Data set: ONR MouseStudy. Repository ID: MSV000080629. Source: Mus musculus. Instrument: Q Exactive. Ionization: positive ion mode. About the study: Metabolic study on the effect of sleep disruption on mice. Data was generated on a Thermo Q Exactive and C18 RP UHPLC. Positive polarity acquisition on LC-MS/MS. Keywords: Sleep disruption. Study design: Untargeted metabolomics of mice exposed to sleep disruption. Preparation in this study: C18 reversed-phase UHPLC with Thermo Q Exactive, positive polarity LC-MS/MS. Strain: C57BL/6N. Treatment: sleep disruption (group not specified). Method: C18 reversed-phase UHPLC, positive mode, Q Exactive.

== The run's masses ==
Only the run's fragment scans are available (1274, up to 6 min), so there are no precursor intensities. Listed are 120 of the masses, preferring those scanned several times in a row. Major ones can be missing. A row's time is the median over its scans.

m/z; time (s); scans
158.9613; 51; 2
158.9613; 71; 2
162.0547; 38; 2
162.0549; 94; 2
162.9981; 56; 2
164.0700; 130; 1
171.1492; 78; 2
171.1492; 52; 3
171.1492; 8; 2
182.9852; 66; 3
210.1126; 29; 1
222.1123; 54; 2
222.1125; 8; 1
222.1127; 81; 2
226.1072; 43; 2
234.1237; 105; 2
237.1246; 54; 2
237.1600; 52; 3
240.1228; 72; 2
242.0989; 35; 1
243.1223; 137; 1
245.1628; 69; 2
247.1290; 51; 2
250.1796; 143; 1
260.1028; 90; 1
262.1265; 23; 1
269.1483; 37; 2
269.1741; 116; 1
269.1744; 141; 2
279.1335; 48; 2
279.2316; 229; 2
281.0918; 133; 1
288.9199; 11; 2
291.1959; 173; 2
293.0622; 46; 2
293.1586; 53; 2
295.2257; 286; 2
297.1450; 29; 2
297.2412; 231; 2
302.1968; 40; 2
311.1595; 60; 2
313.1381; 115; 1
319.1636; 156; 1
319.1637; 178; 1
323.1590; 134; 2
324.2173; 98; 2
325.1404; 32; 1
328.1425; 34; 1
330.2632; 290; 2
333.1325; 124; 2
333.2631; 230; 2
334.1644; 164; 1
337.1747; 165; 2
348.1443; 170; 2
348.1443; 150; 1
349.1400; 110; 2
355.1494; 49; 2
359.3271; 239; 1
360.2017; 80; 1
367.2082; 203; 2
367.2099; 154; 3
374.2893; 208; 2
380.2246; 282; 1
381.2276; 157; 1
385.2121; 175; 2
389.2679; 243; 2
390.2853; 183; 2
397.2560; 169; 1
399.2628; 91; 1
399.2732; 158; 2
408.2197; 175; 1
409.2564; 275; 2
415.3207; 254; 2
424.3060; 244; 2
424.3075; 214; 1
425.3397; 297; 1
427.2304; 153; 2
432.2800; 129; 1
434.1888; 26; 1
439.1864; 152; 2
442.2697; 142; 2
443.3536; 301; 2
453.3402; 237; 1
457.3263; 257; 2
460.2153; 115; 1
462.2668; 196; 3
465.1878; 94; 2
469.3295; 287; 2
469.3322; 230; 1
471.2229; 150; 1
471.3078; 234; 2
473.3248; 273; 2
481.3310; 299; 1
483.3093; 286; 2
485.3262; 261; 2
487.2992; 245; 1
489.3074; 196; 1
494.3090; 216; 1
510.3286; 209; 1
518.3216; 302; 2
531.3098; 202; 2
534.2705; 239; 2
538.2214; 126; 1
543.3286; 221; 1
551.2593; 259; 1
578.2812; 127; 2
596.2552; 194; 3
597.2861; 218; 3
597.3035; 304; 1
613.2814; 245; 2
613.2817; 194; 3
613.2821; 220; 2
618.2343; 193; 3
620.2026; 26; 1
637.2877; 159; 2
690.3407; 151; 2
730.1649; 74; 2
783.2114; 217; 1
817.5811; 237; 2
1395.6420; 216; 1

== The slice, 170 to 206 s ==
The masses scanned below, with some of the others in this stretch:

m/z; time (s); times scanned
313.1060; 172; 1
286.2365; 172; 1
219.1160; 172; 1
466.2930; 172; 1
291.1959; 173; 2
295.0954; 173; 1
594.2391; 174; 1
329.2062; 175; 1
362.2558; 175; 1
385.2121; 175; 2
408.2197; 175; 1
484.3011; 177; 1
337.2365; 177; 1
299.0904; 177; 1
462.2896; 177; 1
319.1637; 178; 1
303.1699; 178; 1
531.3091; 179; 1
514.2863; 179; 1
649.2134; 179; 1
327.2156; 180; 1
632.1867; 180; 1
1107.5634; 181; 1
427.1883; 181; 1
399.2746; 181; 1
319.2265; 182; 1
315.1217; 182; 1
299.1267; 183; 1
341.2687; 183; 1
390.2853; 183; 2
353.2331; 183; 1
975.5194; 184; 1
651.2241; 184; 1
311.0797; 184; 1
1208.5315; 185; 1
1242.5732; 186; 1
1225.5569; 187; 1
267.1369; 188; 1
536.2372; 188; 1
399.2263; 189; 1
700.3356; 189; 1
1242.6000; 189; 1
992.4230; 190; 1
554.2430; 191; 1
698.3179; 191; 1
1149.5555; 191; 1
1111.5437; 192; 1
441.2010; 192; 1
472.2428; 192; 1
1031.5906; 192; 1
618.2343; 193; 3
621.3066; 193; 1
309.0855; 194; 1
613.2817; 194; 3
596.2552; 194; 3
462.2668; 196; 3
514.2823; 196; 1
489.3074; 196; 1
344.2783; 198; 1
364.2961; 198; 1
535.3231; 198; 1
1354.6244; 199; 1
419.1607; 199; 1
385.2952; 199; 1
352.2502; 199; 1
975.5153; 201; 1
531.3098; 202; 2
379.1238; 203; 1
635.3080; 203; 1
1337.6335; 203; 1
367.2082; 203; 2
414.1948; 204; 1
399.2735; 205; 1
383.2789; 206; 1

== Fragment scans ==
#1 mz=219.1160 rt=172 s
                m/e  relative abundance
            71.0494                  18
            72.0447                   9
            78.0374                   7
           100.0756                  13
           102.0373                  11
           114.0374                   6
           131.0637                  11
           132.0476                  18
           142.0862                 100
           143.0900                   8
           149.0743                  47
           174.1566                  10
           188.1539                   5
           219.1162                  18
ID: Peaks explained: 149.0743 C5H13N2OS+, 142.0862 C7H12NO2+. C9H19N2O2S+; most likely C9H18N2O2S as [M+H]+. No structure assigned. Class: Carboxylic acids and derivatives.
Chance of each structure for C9H18N2O2S [M+H]+: CC(C)C(=O)NCCC(=O)NCCS (in silico): 0.16; N-[3-oxo-3-(2-sulfanylethylamino)propyl]butanamide, CCCC(=O)NCCC(=O)NCCS: 0.08; other: 0.76

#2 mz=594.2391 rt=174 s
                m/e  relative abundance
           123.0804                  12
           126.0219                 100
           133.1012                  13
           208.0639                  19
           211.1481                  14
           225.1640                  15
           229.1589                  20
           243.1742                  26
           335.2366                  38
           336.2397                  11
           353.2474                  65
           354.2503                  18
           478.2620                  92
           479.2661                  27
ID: Peaks explained: 353.2474 C24H33O2+, 126.0219 C2H8NO3S+. Level 3: related to the [M+H]+ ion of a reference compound, CC(CCC(=O)NCCS(=O)(=O)O)C1CCC2C3CCC4CC(OS(=O)(=O)O)CCC4(C)C3CC(O)C12C, with +O -H2 (+13.9793 Da). Ion C26H44NO10S2+, neutral C26H43NO10S2. Treat the relationship as a lead only.

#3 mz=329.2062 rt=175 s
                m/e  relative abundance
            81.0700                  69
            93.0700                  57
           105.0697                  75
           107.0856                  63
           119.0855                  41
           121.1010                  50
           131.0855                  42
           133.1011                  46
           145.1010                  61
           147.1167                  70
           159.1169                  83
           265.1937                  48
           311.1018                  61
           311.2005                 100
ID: Low-mass fragments fit 159.1169 C12H15+, 147.1167 C11H15+, 107.0856 C8H11+, 105.0697 C8H9+, 81.0700 C6H9+.

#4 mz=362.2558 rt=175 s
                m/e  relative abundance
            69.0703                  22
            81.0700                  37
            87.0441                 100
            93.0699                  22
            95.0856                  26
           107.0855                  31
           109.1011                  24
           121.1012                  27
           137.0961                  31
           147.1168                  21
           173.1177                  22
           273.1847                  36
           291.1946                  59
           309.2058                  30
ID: C18H36NO6+; most likely C18H32O6 as [M+NH4]+. No structure assigned.
Chance of each structure for C18H32O6 [M+NH4]+: delta14-10-PhytoF, CCC(O)C=CC1OC(C(O)CCCCCCCC(=O)O)CC1O: 0.13; delta14-9-PhytoF, CCC(O)C=CC(O)C1CC(O)C(CCCCCCCC(=O)O)O1: 0.09; delta10-13-PhytoF, CCC1OC(C(O)C=CC(O)CCCCCCCC(=O)O)CC1O: 0.04; FA 18:2+4O, CCC(O)C1CC(O)C(C=CC(O)CCCCCCCC(=O)O)O1: 0.04; other: 0.70

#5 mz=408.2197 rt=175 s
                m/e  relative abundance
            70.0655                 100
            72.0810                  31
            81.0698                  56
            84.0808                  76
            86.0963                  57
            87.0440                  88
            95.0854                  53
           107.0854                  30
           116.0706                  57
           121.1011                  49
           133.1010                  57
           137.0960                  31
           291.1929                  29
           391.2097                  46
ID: Low-mass fragments fit 133.1010 C10H13+, 116.0706 C5H10NO2+, 87.0440 C4H7O2+, 84.0808 C5H10N+, 70.0655 C4H8N+. Tentative formulas, best first: C22H34NO4S+, score 0.52. Top candidate: [M+H]+ of C22H33NO4S.

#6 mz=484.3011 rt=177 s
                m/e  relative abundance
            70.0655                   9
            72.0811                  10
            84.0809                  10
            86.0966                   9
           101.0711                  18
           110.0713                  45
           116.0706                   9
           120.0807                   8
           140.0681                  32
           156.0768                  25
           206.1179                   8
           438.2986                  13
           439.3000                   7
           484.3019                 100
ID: Mass differences fit CH2O2 to 438.2986. C24H42N3O7+; most likely C24H41N3O7 as [M+H]+. No structure assigned. Class: Carboxylic acids and derivatives. A better scan would help confirm this.

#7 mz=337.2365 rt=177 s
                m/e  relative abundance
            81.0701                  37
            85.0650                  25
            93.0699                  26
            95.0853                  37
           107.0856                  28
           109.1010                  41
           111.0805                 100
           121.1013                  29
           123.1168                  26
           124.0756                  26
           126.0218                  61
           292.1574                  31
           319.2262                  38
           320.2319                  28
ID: Mass differences fit H2O to 319.2262. Low-mass fragments fit 109.1010 C8H13+, 107.0856 C8H11+, 95.0853 C7H11+, 93.0699 C7H9+, 81.0701 C6H9+.

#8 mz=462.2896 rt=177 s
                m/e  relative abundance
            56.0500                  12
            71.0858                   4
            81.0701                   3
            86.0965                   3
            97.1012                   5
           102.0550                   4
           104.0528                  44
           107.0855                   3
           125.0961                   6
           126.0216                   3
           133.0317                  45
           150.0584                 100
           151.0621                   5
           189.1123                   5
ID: Assigned product ions: 150.0584 C5H12NO2S+, 133.0317 C5H9O2S+. Best ion formula, uncertain: C23H44NO6S+.

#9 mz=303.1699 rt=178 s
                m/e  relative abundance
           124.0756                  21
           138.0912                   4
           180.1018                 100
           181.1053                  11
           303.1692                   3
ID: Peaks explained: 180.1018 C10H14NO2+, 124.0756 C7H10NO+. Best ion formula, uncertain: C17H23N2O3+.

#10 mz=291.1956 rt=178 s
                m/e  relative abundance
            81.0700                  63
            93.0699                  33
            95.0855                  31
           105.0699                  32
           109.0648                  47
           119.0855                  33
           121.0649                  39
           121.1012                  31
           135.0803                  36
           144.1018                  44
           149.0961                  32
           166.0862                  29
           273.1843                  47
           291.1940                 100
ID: Mass differences fit H2O to 273.1843. Low-mass fragments fit 119.0855 C9H11+, 105.0699 C8H9+, 95.0855 C7H11+, 93.0699 C7H9+, 81.0700 C6H9+.

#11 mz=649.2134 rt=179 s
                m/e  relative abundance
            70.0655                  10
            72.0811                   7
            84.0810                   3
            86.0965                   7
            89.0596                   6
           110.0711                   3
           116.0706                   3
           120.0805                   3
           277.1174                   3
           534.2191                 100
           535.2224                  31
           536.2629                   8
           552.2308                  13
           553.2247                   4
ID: Low-mass fragments fit 89.0596 C4H9O2+, 86.0965 C5H12N+, 72.0811 C4H10N+, 70.0655 C4H8N+.

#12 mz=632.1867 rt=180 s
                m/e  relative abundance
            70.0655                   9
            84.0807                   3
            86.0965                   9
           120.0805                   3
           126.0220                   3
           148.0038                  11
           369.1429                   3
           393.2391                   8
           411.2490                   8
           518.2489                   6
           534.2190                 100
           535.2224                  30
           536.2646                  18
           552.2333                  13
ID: Mass differences fit SO3 to 552.2333. Low-mass fragments fit 86.0965 C5H12N+, 70.0655 C4H8N+.

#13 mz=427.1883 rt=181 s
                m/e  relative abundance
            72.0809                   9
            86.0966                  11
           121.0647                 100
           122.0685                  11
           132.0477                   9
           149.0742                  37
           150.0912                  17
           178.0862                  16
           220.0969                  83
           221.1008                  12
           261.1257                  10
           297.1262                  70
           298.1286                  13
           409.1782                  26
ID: Assigned ions: 297.1262 C14H21N2O3S+, 220.0969 C12H14NO3+, 149.0742 C5H13N2OS+, 121.0647 C8H9O+. C20H31N2O6S+; most likely C20H30N2O6S as [M+H]+. No structure assigned.

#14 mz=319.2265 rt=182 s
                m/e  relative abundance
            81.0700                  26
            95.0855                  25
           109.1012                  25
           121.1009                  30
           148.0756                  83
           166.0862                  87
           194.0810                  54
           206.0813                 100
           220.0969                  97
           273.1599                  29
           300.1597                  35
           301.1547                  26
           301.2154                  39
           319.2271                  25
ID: Mass differences fit H2O to 301.2154. Composition C20H31O3+; not identified further. A better scan would help confirm this. Much of the strong signal is not assigned to this ion.

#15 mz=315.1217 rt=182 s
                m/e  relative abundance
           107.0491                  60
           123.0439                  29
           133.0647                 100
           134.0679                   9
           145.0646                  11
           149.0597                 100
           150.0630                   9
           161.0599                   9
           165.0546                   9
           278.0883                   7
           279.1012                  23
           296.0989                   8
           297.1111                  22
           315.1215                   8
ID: Mass differences fit H2O to 297.1111, 2 H2O to 279.1012. C18H19O5+; most likely C18H18O5 as [M+H]+. No structure assigned.
Chance of each structure for C18H18O5 [M+H]+: 5-Hydroxyenterolactone, O=C1OCC(Cc2cccc(O)c2)C1Cc1cc(O)cc(O)c1: 0.26; 4'-Hydroxyenterolactone, O=C1OCC(Cc2ccc(O)c(O)c2)C1Cc1cccc(O)c1: 0.10; 4-Hydroxyenterolactone, O=C1OCC(Cc2cccc(O)c2)C1Cc1ccc(O)c(O)c1: 0.08; 6'-Hydroxyenterolactone, O=C1OCC(Cc2cc(O)ccc2O)C1Cc1cccc(O)c1: 0.04; 6-Hydroxyenterolactone, O=C1OCC(Cc2cccc(O)c2)C1Cc1cc(O)ccc1O: 0.04; other: 0.48

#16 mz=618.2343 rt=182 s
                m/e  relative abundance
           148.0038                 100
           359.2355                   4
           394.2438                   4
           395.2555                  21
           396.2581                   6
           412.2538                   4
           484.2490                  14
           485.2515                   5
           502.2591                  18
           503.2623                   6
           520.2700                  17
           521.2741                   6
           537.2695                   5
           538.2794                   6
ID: Tentatively 3-Sulfocholyltaurine, CC(CCC(=O)NCCS(=O)(=O)O)C1CCC2C3C(O)CC4CC(OS(=O)(=O)O)CCC4(C)C3CC(O)C12C or a related isomer (C26H45NO10S2, [M+Na]+).
Chance of each structure for C26H45NO10S2 [M+Na]+: 3-Sulfocholyltaurine, CC(CCC(=O)NCCS(=O)(=O)O)C1CCC2C3C(O)CC4CC(OS(=O)(=O)O)CCC4(C)C3CC(O)C12C: 0.14; CC(CCC(=O)NCCS(=O)(=O)O)C1CCC2C3C(OS(=O)(=O)O)CC4CC(O)CCC4(C)C3CC(O)C12C: 0.09; CC(CCC(=O)NCCS(=O)(=O)O)C1CCC2C3C(OS(=O)(=O)O)C(O)C4CC(O)CCC4(C)C3CCC12C: 0.07; other: 0.70

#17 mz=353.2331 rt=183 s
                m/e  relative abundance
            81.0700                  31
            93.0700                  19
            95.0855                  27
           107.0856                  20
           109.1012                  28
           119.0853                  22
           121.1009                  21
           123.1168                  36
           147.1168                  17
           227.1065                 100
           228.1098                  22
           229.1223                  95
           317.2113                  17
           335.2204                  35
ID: Mass differences fit 2 H2O to 317.2113. C20H33O5+; most likely C20H32O5 as [M+H]+. No structure assigned. A better scan would help confirm this.

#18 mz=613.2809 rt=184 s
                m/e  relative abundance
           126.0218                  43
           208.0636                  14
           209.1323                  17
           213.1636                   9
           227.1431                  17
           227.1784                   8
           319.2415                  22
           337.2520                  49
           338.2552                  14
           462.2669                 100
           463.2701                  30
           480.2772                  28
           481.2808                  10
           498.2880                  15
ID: Appears at about the same time as scan 16, and the two masses fit one molecule, C26H45NO10S2, as [M+Na]+ there and [M+NH4]+ here. Tentatively 3-Sulfocholyltaurine, CC(CCC(=O)NCCS(=O)(=O)O)C1CCC2C3C(O)CC4CC(OS(=O)(=O)O)CCC4(C)C3CC(O)C12C or a related isomer (C26H45NO10S2, [M+NH4]+). Class: Steroids and steroid derivatives.
Chance of each structure for C26H45NO10S2 [M+NH4]+: 3-Sulfocholyltaurine, CC(CCC(=O)NCCS(=O)(=O)O)C1CCC2C3C(O)CC4CC(OS(=O)(=O)O)CCC4(C)C3CC(O)C12C: 0.28; CC(CCC(=O)NCCS(=O)(=O)O)C1CCC2C3C(OS(=O)(=O)O)CC4CC(O)CCC4(C)C3CC(O)C12C: 0.14; CC(CCC(=O)NCCS(=O)(=O)O)C1CCC2C3C(O)CC4CC(O)CCC4(C)C3CC(OS(=O)(=O)O)C12C (in silico): 0.03; other: 0.55

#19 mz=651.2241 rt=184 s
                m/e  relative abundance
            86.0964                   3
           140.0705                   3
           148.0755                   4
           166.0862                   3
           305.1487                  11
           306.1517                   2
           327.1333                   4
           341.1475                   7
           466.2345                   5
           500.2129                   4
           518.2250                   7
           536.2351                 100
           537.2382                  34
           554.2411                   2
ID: Best ion formula, uncertain: C36H36NaO10+. Another ion of the same compound would help confirm this. Much of the strong signal is not assigned to this ion.

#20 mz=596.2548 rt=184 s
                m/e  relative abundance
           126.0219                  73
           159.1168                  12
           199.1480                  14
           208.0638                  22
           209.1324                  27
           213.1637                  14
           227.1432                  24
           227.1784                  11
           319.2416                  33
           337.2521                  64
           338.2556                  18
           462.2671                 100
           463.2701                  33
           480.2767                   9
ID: Elutes with scan 16, and the two masses fit one molecule, C26H45NO10S2, as [M+Na]+ there and [M+H]+ here. Assigned product ions: 337.2521 C24H33O+, 319.2416 C24H31+, 227.1432 C16H19O+, 209.1324 C16H17+, 208.0638 C7H14NO4S+, 126.0219 C2H8NO3S+. Tentatively 3-Sulfocholyltaurine, CC(CCC(=O)NCCS(=O)(=O)O)C1CCC2C3C(O)CC4CC(OS(=O)(=O)O)CCC4(C)C3CC(O)C12C or a related isomer (C26H45NO10S2, [M+H]+). Class: Steroids and steroid derivatives.
Chance of each structure for C26H45NO10S2 [M+H]+: 3-Sulfocholyltaurine, CC(CCC(=O)NCCS(=O)(=O)O)C1CCC2C3C(O)CC4CC(OS(=O)(=O)O)CCC4(C)C3CC(O)C12C: 0.40; CC(CCC(=O)NCCS(=O)(=O)O)C1CCC2C3C(OS(=O)(=O)O)CC4CC(O)CCC4(C)C3CC(O)C12C: 0.13; CC(CCC(=O)NCCS(=O)(=O)O)C1CCC2C3C(OS(=O)(=O)O)C(O)C4CC(O)CCC4(C)C3CCC12C: 0.06; other: 0.41

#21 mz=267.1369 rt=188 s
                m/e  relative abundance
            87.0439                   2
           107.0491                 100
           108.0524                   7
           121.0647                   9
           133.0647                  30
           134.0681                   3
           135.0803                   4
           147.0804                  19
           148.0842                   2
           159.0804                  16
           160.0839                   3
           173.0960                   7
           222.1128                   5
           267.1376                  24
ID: C18H19O2+; most likely C18H18O2 as [M+H]+. No structure assigned.
Chance of each structure for C18H18O2 [M+H]+: 4b,5,6,10b,11,12-hexahydrochrysene-2,8-diol, Oc1ccc2c(c1)CCC1c3ccc(O)cc3CCC21: 0.08; Oc1ccc2c(c1)CCC1(C2)Cc2ccc(O)cc2C1: 0.05; Oc1ccc2c(c1)CC1(CC2)Cc2ccc(O)cc2C1: 0.04; other: 0.83

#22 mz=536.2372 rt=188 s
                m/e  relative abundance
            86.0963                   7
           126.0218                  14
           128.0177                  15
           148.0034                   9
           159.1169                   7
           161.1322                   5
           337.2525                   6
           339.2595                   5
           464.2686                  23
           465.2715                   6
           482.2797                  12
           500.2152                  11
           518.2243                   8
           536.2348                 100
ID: Mass differences fit H2O to 518.2243, 2 H2O to 500.2152. Low-mass fragments fit 161.1322 C12H17+, 159.1169 C12H15+, 86.0963 C5H12N+.

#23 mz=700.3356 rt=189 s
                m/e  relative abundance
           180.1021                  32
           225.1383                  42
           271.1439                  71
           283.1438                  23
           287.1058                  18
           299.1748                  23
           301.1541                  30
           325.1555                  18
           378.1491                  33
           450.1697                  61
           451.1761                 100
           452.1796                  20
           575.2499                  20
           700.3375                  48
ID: Not annotated.

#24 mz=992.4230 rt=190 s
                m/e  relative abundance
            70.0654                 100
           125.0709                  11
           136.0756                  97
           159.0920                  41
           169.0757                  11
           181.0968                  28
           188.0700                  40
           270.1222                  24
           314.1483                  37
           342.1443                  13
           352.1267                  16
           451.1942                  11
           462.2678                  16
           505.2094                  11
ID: Likely Legumenin, CC(C)C1NC(=O)C2NC(=O)C(Cc3ccc(O)cc3)NC(=O)C3CCCN3C(=O)C3CC(Oc4ccc(cc4)CC(NC1=O)C(=O)NC(C(C)O)C(=O)NC(C(=O)O)Cc1cn2c2ccccc12)C(=O)N3 or a close isomer (C50H57N9O13, [M+H]+).
Chance of each structure for C50H57N9O13 [M+H]+: Legumenin, CC(C)C1NC(=O)C2NC(=O)C(Cc3ccc(O)cc3)NC(=O)C3CCCN3C(=O)C3CC(Oc4ccc(cc4)CC(NC1=O)C(=O)NC(C(C)O)C(=O)NC(C(=O)O)Cc1cn2c2ccccc12)C(=O)N3: 0.38; other: 0.62

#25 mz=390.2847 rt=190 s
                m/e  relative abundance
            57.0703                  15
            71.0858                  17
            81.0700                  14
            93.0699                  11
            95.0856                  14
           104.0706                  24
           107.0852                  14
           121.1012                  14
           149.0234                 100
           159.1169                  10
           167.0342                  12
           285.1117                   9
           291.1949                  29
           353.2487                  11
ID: Best ion formula, uncertain: C20H40NO6+. A better scan would help confirm this.

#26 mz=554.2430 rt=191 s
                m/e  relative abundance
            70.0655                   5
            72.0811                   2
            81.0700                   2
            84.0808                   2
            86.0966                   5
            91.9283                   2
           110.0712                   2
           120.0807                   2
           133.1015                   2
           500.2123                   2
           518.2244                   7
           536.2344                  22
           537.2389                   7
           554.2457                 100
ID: Mass differences fit H2O to 536.2344, 2 H2O to 518.2244. Low-mass fragments fit 86.0966 C5H12N+, 84.0808 C5H10N+, 81.0700 C6H9+, 72.0811 C4H10N+, 70.0655 C4H8N+. Tentative formulas, best first: C23H40NO14+, score 0.77; C36H32N3O3+, score 0.19. Top candidate: [M+H]+ of C23H39NO14.

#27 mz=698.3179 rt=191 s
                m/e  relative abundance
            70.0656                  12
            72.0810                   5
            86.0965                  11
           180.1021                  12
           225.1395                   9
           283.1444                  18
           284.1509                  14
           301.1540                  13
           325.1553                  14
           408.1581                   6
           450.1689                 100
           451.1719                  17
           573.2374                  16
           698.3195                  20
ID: Best ion formula, uncertain: C35H48N5O8S+.
Chance of each structure for C35H47N5O8S [M+H]+: C=CC1=C(C)C(Cc2[nH]c(Cc3[nH]c(CC4NC(=O)C(CC)=C4C)c(C)c3CCC(=O)O)c(CCC(=O)NCCS(=O)(=O)O)c2C)NC1=O (in silico): 0.15; other: 0.85

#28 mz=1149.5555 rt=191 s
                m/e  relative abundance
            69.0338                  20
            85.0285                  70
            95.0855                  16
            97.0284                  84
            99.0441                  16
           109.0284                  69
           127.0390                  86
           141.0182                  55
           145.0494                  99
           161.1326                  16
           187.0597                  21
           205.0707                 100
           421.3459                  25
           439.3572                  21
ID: Peaks explained: 205.0707 C8H13O6+, 145.0494 C6H9O4+, 127.0390 C6H7O3+. Tentatively CC(=O)OC1CC(C)(C)CC2C3=CCC4C5(C)CCC(OC6OC(C(=O)O)C(O)C(OC7OCC(O)C(O)C7OC7OC(CO)C(O)C(O)C7O)C6OC6OC(CO)C(O)C(O)C6O)C(C)(C)C5CCC4(C)C3(C)CC(O)C12CO or a related isomer (C55H88O25, [M+H]+).

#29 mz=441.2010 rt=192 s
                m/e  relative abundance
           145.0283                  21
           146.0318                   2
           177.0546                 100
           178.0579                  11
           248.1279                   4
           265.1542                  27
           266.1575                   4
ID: [M+H]+ of Diferuloyl putrescine (C24H28N2O6); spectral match. COc1cc(C=CC(=O)NCCCCNC(=O)C=Cc2ccc(O)c(OC)c2)ccc1O. Belongs to Benzenoids > Phenols.

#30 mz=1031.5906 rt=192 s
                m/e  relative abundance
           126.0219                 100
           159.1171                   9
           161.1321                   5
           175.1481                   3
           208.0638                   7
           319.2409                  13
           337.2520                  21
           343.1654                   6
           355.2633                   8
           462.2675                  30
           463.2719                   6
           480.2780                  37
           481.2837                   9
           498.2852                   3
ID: Peaks explained: 355.2633 C24H35O2+, 159.1171 C12H15+, 126.0219 C2H8NO3S+. Composition C52H91N2O14S2+; not identified further. Class: Steroids and steroid derivatives.

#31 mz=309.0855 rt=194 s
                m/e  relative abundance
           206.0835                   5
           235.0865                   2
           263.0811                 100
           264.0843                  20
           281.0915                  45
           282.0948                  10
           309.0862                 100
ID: Mass differences fit CO to 281.0915, CH2O2 to 263.0811. Peaks explained: 281.0915 C16H13N2O3+, 263.0811 C16H11N2O2+. [M+H]+ of C17H12N2O4, probably Flazin, O=C(O)c1cc2c([nH]c3ccccc32)c(-c2ccc(CO)o2)n1.
Chance of each structure for C17H12N2O4 [M+H]+: Flazin, O=C(O)c1cc2c([nH]c3ccccc32)c(-c2ccc(CO)o2)n1: 0.75; other: 0.25

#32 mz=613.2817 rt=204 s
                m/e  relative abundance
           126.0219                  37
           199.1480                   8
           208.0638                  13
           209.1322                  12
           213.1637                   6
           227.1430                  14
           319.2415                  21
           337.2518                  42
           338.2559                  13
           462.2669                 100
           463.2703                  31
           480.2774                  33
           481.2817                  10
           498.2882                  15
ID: This mass peaks at the same time as that of scan 16, and together they fit one molecule, C26H45NO10S2, as [M+Na]+ there and [M+NH4]+ here. Tentatively 3-Sulfocholyltaurine, CC(CCC(=O)NCCS(=O)(=O)O)C1CCC2C3C(O)CC4CC(OS(=O)(=O)O)CCC4(C)C3CC(O)C12C or a related isomer (C26H45NO10S2, [M+NH4]+). Class: Steroids and steroid derivatives.
Chance of each structure for C26H45NO10S2 [M+NH4]+: 3-Sulfocholyltaurine, CC(CCC(=O)NCCS(=O)(=O)O)C1CCC2C3C(O)CC4CC(OS(=O)(=O)O)CCC4(C)C3CC(O)C12C: 0.28; CC(CCC(=O)NCCS(=O)(=O)O)C1CCC2C3C(OS(=O)(=O)O)CC4CC(O)CCC4(C)C3CC(O)C12C: 0.14; CC(CCC(=O)NCCS(=O)(=O)O)C1CCC2C3C(O)CC4CC(O)CCC4(C)C3CC(OS(=O)(=O)O)C12C (in silico): 0.03; other: 0.55

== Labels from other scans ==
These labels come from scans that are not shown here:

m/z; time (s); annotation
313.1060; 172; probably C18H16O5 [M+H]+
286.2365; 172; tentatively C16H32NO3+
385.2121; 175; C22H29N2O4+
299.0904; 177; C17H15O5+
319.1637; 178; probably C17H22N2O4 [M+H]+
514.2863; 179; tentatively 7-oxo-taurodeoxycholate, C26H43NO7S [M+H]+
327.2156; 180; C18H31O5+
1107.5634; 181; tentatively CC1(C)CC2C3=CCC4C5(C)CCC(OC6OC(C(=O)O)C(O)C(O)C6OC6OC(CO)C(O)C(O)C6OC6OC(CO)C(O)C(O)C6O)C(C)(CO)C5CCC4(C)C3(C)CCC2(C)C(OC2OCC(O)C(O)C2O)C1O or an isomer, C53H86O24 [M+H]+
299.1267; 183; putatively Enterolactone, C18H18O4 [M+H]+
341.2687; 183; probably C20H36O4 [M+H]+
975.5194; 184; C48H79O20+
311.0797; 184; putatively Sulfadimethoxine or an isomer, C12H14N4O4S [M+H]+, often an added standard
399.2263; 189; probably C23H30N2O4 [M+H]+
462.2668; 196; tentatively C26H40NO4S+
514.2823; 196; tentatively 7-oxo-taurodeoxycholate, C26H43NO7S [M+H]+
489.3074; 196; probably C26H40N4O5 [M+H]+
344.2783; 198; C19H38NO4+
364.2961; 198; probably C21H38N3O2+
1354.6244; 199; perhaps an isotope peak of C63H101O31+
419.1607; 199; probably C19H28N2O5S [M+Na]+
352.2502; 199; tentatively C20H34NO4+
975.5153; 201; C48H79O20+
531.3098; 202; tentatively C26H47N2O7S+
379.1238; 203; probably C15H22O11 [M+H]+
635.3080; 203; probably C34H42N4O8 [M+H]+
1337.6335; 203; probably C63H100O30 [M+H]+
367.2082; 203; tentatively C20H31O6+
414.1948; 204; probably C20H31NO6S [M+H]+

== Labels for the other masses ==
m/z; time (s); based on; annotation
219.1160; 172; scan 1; probably C9H18N2O2S [M+H]+
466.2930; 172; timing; probably [M+H-H2O]+ of the molecule that gives 484.3011 (C24H41N3O7)
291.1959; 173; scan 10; unassigned
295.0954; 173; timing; probably [M+H-H2O]+ of the molecule that gives 313.1060 (C18H16O5)
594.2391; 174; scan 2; probably C26H43NO10S2 [M+H]+
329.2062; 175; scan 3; unassigned
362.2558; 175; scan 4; probably C18H32O6 [M+NH4]+
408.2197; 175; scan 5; unassigned
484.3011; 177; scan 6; probably C24H41N3O7 [M+H]+
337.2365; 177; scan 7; unassigned
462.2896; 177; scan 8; tentatively C23H44NO6S+
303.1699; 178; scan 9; tentatively C17H23N2O3+
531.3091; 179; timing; probably [M+NH4]+ of the molecule that gives 514.2863 (tentatively 7-oxo-taurodeoxycholate)
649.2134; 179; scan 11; unassigned
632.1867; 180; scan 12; unassigned
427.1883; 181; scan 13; probably C20H30N2O6S [M+H]+
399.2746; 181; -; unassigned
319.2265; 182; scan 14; probably C20H31O3+ (the spectrum may be mixed)
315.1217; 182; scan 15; probably C18H18O5 [M+H]+
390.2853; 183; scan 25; tentatively C20H40NO6+
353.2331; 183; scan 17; probably C20H32O5 [M+H]+
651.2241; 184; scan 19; tentatively C36H36NaO10+ (the spectrum may be mixed)
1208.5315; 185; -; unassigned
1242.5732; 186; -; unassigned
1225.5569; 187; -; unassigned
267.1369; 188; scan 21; probably C18H18O2 [M+H]+
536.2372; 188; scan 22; unassigned
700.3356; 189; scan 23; unassigned
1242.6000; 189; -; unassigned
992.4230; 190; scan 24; likely Legumenin or an isomer, C50H57N9O13 [M+H]+
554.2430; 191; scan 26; unassigned
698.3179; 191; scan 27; tentatively C35H48N5O8S+
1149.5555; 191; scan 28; tentatively CC(=O)OC1CC(C)(C)CC2C3=CCC4C5(C)CCC(OC6OC(C(=O)O)C(O)C(OC7OCC(O)C(O)C7OC7OC(CO)C(O)C(O)C7O)C6OC6OC(CO)C(O)C(O)C6O)C(C)(C)C5CCC4(C)C3(C)CC(O)C12CO or an isomer, C55H88O25 [M+H]+
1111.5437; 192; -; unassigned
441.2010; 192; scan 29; putatively Diferuloyl putrescine, C24H28N2O6 [M+H]+
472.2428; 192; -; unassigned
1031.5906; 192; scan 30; C52H91N2O14S2+
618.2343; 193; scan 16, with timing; probably [M+Na]+ of the molecule that gives 596.2552 (tentatively 3-Sulfocholyltaurine or an isomer)
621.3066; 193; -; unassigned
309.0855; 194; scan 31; likely Flazin, C17H12N2O4 [M+H]+
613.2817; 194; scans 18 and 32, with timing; probably [M+NH4]+ of the molecule that gives 596.2552 (tentatively 3-Sulfocholyltaurine or an isomer)
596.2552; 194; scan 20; tentatively 3-Sulfocholyltaurine or an isomer, C26H45NO10S2 [M+H]+
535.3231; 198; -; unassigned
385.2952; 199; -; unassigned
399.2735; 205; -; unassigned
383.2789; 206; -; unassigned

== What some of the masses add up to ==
- At 172 s, 2 masses probably come from one molecule, C18H16O5: 313.1060 [M+H]+ and 295.0954 [M+H-H2O]+.
- At 177 s, 2 masses probably come from one molecule, C24H41N3O7: 484.3011 [M+H]+ and 466.2930 [M+H-H2O]+.
- At 179 s, 2 masses probably come from one molecule, tentatively 7-oxo-taurodeoxycholate (C26H43NO7S): 514.2863 [M+H]+ and 531.3091 [M+NH4]+.
- At 194 s, 3 masses probably come from one molecule, tentatively 3-Sulfocholyltaurine or an isomer (C26H45NO10S2): 596.2552 [M+H]+, 618.2343 [M+Na]+ and 613.2817 [M+NH4]+.